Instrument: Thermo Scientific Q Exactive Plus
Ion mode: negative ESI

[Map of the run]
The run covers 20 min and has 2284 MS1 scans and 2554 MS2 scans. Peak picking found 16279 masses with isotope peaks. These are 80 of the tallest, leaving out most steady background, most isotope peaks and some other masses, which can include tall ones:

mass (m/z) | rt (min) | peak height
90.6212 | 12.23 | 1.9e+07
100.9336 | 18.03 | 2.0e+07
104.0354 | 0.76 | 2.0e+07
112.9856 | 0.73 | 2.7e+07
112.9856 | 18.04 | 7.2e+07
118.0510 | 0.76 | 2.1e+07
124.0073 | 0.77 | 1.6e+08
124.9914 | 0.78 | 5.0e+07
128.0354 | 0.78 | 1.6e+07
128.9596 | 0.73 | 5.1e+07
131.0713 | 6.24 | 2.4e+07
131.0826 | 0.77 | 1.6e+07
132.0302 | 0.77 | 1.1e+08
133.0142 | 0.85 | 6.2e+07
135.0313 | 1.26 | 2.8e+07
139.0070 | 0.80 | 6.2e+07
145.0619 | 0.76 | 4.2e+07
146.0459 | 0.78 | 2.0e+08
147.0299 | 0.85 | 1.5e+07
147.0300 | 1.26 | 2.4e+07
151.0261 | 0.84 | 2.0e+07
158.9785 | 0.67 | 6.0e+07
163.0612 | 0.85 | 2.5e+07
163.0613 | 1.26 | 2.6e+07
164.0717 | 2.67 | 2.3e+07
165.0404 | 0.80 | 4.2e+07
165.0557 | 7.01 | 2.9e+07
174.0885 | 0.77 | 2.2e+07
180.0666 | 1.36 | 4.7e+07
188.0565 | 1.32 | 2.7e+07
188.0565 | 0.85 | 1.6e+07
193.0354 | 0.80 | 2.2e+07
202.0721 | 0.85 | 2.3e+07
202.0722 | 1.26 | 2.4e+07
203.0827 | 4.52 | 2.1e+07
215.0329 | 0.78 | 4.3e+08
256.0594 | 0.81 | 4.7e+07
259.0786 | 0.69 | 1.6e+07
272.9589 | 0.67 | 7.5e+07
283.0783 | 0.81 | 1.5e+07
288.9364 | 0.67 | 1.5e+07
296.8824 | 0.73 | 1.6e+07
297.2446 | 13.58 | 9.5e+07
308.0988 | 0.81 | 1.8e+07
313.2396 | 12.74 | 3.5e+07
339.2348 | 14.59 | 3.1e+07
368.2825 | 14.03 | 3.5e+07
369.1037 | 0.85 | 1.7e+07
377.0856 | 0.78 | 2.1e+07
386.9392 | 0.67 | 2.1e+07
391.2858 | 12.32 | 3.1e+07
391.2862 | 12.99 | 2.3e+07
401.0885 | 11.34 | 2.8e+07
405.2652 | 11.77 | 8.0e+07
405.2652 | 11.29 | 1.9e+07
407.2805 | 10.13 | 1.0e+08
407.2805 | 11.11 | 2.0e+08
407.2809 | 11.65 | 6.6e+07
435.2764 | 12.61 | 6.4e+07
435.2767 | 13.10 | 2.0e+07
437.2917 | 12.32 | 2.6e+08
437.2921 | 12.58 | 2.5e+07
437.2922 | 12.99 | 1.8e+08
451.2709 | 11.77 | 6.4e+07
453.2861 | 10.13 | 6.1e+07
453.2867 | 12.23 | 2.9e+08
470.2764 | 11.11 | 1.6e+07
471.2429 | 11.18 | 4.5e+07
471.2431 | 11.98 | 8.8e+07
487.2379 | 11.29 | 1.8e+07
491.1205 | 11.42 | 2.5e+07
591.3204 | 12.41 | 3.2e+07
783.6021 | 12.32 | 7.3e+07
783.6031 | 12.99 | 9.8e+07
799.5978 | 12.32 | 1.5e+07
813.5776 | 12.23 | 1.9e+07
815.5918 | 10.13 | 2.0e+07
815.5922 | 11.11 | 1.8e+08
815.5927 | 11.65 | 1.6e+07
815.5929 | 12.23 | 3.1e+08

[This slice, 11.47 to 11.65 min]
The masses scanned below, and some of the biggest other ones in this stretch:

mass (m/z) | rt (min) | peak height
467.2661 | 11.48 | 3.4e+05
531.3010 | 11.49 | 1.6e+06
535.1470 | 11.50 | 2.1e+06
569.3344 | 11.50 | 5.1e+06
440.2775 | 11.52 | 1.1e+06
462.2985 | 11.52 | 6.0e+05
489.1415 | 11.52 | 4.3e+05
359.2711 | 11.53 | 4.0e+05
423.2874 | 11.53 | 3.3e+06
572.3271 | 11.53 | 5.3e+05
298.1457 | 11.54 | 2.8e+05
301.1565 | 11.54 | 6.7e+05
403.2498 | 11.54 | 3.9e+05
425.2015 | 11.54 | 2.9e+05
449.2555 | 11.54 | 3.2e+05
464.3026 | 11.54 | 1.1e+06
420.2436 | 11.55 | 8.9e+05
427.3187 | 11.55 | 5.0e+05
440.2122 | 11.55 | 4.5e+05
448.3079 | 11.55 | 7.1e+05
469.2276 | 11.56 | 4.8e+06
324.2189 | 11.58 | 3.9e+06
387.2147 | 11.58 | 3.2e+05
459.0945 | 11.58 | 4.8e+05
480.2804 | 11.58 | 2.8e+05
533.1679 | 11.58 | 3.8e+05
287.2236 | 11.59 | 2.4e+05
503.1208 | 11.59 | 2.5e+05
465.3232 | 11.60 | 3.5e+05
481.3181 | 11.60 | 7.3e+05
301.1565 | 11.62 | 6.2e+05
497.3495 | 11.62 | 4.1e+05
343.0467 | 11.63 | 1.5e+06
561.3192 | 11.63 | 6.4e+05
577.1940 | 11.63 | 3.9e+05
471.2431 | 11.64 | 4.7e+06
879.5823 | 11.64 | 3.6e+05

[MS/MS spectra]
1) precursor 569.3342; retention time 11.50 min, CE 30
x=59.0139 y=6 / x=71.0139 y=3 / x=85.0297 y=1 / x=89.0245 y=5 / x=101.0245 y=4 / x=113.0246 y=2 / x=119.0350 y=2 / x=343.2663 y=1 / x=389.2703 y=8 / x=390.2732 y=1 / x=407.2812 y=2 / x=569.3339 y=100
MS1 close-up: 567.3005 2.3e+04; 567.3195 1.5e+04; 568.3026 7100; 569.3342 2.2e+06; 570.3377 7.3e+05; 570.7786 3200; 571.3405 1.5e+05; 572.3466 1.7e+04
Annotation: [M-H]- of C30H50O10; a weak lead is CC(CCC(=O)O)C1CCC2C3C(O)CC4CC(OC5OC(CO)C(O)C(O)C5O)CCC4(C)C3CC(O)C12C or something close to it. Estimated probability 0.51. Likely class: Steroids and steroid derivatives.
Chance of each structure for C30H50O10 [M-H]-: 0.17 CC(CCC(=O)O)C1CCC2C3C(O)CC4CC(OC5OC(CO)C(O)C(O)C5O)CCC4(C)C3CC(O)C12C; 0.09 CC(CCC(=O)O)C1CCC2C3C(O)C(O)C4CC(OC5OC(CO)C(O)C(O)C5O)CCC4(C)C3CCC12C; 0.04 CC(CCC(=O)O)C1CCC2C3C(O)CC4CC(O)CCC4(C)C3CC(OC3OC(CO)C(O)C(O)C3O)C12C (in silico); 0.70 not listed
Annotated peaks: 59.0139 C2H3O2-; 71.0139 C3H3O2-; 85.0297 C4H5O2-; 89.0245 C3H5O3-; 101.0245 C4H5O3-; 113.0246 C5H5O3-; 119.0350 C4H7O4-; 389.2703 C24H37O4-; 407.2812 C24H39O5-; 569.3339 C30H49O10- (precursor)

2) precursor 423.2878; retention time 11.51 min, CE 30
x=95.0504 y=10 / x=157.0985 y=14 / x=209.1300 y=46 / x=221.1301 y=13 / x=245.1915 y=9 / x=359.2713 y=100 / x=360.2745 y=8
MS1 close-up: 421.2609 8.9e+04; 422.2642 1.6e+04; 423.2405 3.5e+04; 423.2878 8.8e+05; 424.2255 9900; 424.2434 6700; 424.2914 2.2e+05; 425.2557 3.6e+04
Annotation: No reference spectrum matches. Tentative formulas, best first: C23H39N2O5- 0.82. Assuming C23H39N2O5-: assigned product ions: 359.2713 C22H35N2O2-, 245.1915 C17H25O-, 221.1301 C12H17N2O2-, 209.1300 C11H17N2O2-, 157.0985 C7H13N2O2-, 95.0504 C6H7O-. Losses from the precursor: CH2O2 + H2O to 359.2713.

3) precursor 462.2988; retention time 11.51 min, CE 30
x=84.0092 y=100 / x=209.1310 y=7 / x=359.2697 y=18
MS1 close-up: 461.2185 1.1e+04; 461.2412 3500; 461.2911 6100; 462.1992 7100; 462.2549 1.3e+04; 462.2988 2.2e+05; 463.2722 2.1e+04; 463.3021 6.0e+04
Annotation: Tentative composition C23H45NO6P-. Another ion of the same compound would help confirm this. Estimated probability 0.60.
Annotated peaks: 84.0092 C3H2NO2-; 209.1310 C9H22O3P-

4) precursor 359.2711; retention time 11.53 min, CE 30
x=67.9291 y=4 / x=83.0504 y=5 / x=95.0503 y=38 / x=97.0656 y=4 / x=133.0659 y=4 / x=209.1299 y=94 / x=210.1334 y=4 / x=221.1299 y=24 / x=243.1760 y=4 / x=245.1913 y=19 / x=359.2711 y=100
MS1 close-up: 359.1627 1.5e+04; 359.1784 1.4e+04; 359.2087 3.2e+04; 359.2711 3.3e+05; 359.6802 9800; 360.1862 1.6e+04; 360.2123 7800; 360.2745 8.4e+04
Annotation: Tentative composition C22H35N2O2-. Estimated probability 0.78.
Annotated peaks: 83.0504 C5H7O-; 95.0503 C6H7O-; 97.0656 C6H9O-; 133.0659 C9H9O-; 209.1299 C11H17N2O2-; 221.1299 C12H17N2O2-; 243.1760 C17H23O-; 245.1913 C17H25O-; 359.2711 C22H35N2O2- (precursor)

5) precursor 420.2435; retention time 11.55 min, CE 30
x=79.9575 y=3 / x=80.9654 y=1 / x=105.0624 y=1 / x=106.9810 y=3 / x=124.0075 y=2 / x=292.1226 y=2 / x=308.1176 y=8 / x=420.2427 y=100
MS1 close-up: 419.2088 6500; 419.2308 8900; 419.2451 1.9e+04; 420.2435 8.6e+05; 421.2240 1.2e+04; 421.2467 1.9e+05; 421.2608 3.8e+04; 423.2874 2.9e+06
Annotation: Tentatively the lipid FA 18:1;O2 amide of taurine (C20H39NO6S, [M-H]-). Estimated probability 0.71.
Annotated peaks: 80.9654 HO3S-; 106.9810 C2H3O3S-; 124.0075 C2H6NO3S-; 292.1226 C12H22NO5S-; 308.1176 C12H22NO6S-; 420.2427 C20H38NO6S- (precursor)

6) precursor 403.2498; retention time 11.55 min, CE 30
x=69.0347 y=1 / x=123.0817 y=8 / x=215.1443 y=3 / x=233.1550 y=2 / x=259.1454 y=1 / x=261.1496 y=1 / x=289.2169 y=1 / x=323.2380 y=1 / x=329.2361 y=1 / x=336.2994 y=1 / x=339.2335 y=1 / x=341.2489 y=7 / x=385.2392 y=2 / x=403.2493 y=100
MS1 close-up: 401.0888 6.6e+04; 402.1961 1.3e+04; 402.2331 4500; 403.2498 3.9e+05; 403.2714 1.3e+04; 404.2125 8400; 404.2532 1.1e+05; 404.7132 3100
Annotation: Ion C24H35O5-, likely [M-H]- of C24H36O5; structure open. Estimated probability 0.99. Likely class: Steroids and steroid derivatives.
Chance of each structure for C24H36O5 [M-H]-: 0.37 7alpha,12alpha-dihydroxy-3-oxochol-4-en-24-oate, CC(CCC(=O)O)C1CCC2C3C(O)CC4=CC(=O)CCC4(C)C3CC(O)C12C; 0.06 CC(CCC(=O)O)C1CCC2C3C(O)CC4=CC(=O)CCC4(C)C3(O)CCC12C; 0.04 CCCC(C(=O)O)C1CCC2C3C(O)CC4=CC(=O)CCC4(C)C3CC(O)C12C; 0.53 not listed
Annotated peaks: 69.0347 C4H5O-; 123.0817 C8H11O-; 215.1443 C15H19O-; 233.1550 C15H21O2-; 261.1496 C16H21O3-; 289.2169 C19H29O2-; 323.2380 C23H31O- (loss of CH4O4); 339.2335 C23H31O2- (loss of CH2O2 + H2O); 341.2489 C23H33O2- (loss of CH2O3); 385.2392 C24H33O4- (loss of H2O); 403.2493 C24H35O5- (precursor)

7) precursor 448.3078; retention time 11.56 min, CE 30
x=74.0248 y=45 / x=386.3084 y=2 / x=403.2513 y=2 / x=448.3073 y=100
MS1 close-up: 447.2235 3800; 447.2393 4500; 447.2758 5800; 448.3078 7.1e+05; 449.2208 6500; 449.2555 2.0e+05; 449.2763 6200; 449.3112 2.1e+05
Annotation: [M-H]- of C26H43NO5: Glycoursodeoxycholic acid, CC(CCC(=O)NCC(=O)O)C1CCC2C3C(O)CC4CC(O)CCC4(C)C3CCC12C, or an isomer much like it. Estimated probability 0.95. Likely class: Steroids and steroid derivatives.
Annotated peaks: 74.0248 C2H4NO2-; 448.3073 C26H42NO5- (precursor)

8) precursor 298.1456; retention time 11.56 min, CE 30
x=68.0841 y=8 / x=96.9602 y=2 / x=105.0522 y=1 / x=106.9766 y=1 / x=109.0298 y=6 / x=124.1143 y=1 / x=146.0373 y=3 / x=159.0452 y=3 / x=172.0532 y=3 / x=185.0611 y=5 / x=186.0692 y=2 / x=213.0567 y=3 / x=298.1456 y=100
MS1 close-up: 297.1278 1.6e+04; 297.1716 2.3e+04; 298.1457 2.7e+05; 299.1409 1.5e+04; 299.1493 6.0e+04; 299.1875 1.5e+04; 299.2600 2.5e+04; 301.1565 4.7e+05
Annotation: Composition C18H20NO3-; not identified further. Estimated probability 1.00.
Annotated peaks: 109.0298 C6H5O2-; 146.0373 C9H6O2-•; 159.0452 C10H7O2-; 172.0532 C11H8O2-•; 185.0611 C12H9O2-; 186.0692 C12H10O2-•; 298.1456 C18H20NO3- (precursor)

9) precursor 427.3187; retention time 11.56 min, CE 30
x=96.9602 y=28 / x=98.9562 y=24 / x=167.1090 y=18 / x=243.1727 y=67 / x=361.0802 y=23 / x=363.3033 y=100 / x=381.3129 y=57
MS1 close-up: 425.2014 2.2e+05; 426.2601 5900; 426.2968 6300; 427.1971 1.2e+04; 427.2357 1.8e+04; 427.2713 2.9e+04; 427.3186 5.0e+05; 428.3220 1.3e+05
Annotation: Tentative composition C23H43N2O5-.

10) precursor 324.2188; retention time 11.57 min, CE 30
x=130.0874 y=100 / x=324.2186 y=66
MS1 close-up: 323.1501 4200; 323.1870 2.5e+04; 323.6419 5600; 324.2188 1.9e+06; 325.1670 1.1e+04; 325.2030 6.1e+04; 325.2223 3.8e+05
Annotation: Ion C18H30NO4-, likely [M-H]- of C18H31NO4; structure open. Estimated probability 0.99. Likely class: Carboxylic acids and derivatives.
Chance of each structure for C18H31NO4 [M-H]-: 0.13 N-[[3-Hydroxy-2-(2-pentenyl)cyclopentyl]acetyl]isoleucine, CCC=CCC1C(O)CCC1CC(=O)NC(C(=O)O)C(C)CC; 0.87 not listed
Annotated peaks: 130.0874 C6H12NO2-; 324.2186 C18H30NO4- (precursor)

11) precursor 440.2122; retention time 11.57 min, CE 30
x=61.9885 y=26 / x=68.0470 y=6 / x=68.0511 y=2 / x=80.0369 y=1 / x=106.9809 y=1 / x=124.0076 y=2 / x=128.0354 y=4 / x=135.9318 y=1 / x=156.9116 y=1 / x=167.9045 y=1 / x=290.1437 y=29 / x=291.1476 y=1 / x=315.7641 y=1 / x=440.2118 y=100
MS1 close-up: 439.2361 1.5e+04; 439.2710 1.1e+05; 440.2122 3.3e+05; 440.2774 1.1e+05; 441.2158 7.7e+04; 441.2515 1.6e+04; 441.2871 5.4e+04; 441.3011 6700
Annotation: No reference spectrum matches. Tentative formulas, best first: C22H34NO6S- 0.84. Assuming C22H34NO6S-: assigned ions: 290.1437 C13H24NO4S-, 128.0354 C5H6NO3-, 124.0076 C2H6NO3S-, 106.9809 C2H3O3S-, 68.0511 C4H6N-.

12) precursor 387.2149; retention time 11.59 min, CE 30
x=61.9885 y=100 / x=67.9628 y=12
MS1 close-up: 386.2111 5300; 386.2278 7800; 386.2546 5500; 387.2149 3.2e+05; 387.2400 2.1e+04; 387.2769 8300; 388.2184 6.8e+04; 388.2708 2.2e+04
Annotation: Elutes with scan 10, and together they fit one molecule, C18H31NO4, as [M-H]- there and [M+NO3]- here. From this scan alone: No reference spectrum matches. Tentative formulas, best first: C18H31N2O7- 0.10.

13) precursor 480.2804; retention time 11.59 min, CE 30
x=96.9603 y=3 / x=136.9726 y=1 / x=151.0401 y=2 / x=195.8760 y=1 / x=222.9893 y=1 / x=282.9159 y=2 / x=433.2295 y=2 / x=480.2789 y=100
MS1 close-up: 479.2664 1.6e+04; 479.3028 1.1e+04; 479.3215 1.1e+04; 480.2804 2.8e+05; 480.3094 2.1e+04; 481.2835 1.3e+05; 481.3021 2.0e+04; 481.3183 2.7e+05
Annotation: [M-H]- of C26H43NO5S; a weak lead is CC(CCC(=O)NCCS(=O)(=O)O)C1CCC2C3CC=C4CC(O)CCC4(C)C3CCC12C or something close to it. A better scan would help confirm this. Estimated probability 0.69.
Chance of each structure for C26H43NO5S [M-H]-: 0.30 CC(CCC(=O)NCCS(=O)(=O)O)C1CCC2C3CC=C4CC(O)CCC4(C)C3CCC12C; 0.03 CC(CCC(=O)NCCS(=O)(=O)O)C1CCC2=C3CCC4CC(O)CCC4(C)C3CCC21C; 0.67 not listed
Annotated peaks: 96.9603 HO4S-; 151.0401 C8H7O3-; 433.2295 C24H35NO4S-•; 480.2789 C26H42NO5S- (precursor)

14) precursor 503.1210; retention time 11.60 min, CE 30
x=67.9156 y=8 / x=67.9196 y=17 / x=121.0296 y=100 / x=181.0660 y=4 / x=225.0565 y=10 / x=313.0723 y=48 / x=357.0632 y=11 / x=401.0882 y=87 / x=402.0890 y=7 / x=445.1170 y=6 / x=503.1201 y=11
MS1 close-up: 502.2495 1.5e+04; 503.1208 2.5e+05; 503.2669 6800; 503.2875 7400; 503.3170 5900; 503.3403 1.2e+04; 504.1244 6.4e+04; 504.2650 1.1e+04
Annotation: Composition C24H23O12-; not identified further. Estimated probability 0.97.
Annotated peaks: 121.0296 C7H5O2-; 181.0660 C13H9O-; 225.0565 C14H9O3-; 313.0723 C17H13O6-; 401.0882 C20H17O9-; 503.1201 C24H23O12- (precursor)

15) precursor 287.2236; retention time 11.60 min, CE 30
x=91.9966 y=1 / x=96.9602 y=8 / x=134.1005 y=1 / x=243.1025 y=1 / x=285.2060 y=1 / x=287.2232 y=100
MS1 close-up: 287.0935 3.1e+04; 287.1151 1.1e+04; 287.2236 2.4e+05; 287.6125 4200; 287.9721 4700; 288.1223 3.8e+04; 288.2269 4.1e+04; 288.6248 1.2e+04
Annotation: Composition C16H31O4-; not identified further. A better scan would help confirm this.

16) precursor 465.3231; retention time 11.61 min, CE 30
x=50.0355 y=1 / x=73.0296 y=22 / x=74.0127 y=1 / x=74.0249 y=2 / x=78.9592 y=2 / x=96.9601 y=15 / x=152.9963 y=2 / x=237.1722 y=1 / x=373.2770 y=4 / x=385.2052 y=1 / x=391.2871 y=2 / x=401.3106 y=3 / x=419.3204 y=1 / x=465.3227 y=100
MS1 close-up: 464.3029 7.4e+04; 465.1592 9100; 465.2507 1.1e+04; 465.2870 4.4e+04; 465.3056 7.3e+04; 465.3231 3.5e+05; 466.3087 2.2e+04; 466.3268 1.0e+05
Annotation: Tentative composition C27H45O6-. A better scan would help confirm this.

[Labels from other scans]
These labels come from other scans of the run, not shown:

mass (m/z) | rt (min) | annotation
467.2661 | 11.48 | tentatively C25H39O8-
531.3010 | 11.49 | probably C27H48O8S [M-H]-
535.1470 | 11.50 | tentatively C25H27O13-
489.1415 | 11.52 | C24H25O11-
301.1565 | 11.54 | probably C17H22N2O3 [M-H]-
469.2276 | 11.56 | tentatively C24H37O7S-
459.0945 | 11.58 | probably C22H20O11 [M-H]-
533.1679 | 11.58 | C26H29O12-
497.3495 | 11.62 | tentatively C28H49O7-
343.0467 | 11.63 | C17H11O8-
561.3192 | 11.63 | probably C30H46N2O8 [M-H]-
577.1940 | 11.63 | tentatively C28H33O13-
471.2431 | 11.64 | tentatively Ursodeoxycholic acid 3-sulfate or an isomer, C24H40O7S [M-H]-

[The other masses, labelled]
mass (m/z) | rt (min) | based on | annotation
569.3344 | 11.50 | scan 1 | tentatively CC(CCC(=O)O)C1CCC2C3C(O)CC4CC(OC5OC(CO)C(O)C(O)C5O)CCC4(C)C3CC(O)C12C or an isomer, C30H50O10 [M-H]-
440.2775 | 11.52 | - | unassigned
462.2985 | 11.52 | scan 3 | tentatively C23H45NO6P-
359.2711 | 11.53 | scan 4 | tentatively C22H35N2O2-
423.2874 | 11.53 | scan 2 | unassigned
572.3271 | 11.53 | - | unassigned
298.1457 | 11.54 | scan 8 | C18H20NO3-
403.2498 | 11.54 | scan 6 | probably C24H36O5 [M-H]-
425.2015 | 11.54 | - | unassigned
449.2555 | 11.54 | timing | probably [M+HCOO]- of the molecule that gives 403.2498 (C24H36O5)
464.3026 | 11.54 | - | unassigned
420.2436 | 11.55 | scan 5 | tentatively FA 18:1;O2 amide of taurine, C20H39NO6S [M-H]-
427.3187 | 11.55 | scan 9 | tentatively C23H43N2O5-
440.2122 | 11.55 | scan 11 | unassigned
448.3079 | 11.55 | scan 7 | Glycoursodeoxycholic acid or an isomer, C26H43NO5 [M-H]-
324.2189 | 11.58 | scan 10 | probably C18H31NO4 [M-H]-
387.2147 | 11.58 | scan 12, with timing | probably [M+NO3]- of the molecule that gives 324.2189 (C18H31NO4)
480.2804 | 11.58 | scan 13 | tentatively CC(CCC(=O)NCCS(=O)(=O)O)C1CCC2C3CC=C4CC(O)CCC4(C)C3CCC12C or an isomer, C26H43NO5S [M-H]-
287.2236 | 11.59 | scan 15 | probably C16H31O4-
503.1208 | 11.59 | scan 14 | C24H23O12-
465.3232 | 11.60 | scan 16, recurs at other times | tentatively C27H45O6- (perhaps background, or a peak's tail)
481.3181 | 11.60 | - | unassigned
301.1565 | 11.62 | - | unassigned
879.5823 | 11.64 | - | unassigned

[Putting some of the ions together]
- At 11.54 min, 2 masses probably come from one molecule, C24H36O5: 403.2498 [M-H]- and 449.2555 [M+HCOO]-.
- At 11.58 min, 2 masses probably come from one molecule, C18H31NO4: 324.2189 [M-H]- and 387.2147 [M+NO3]-.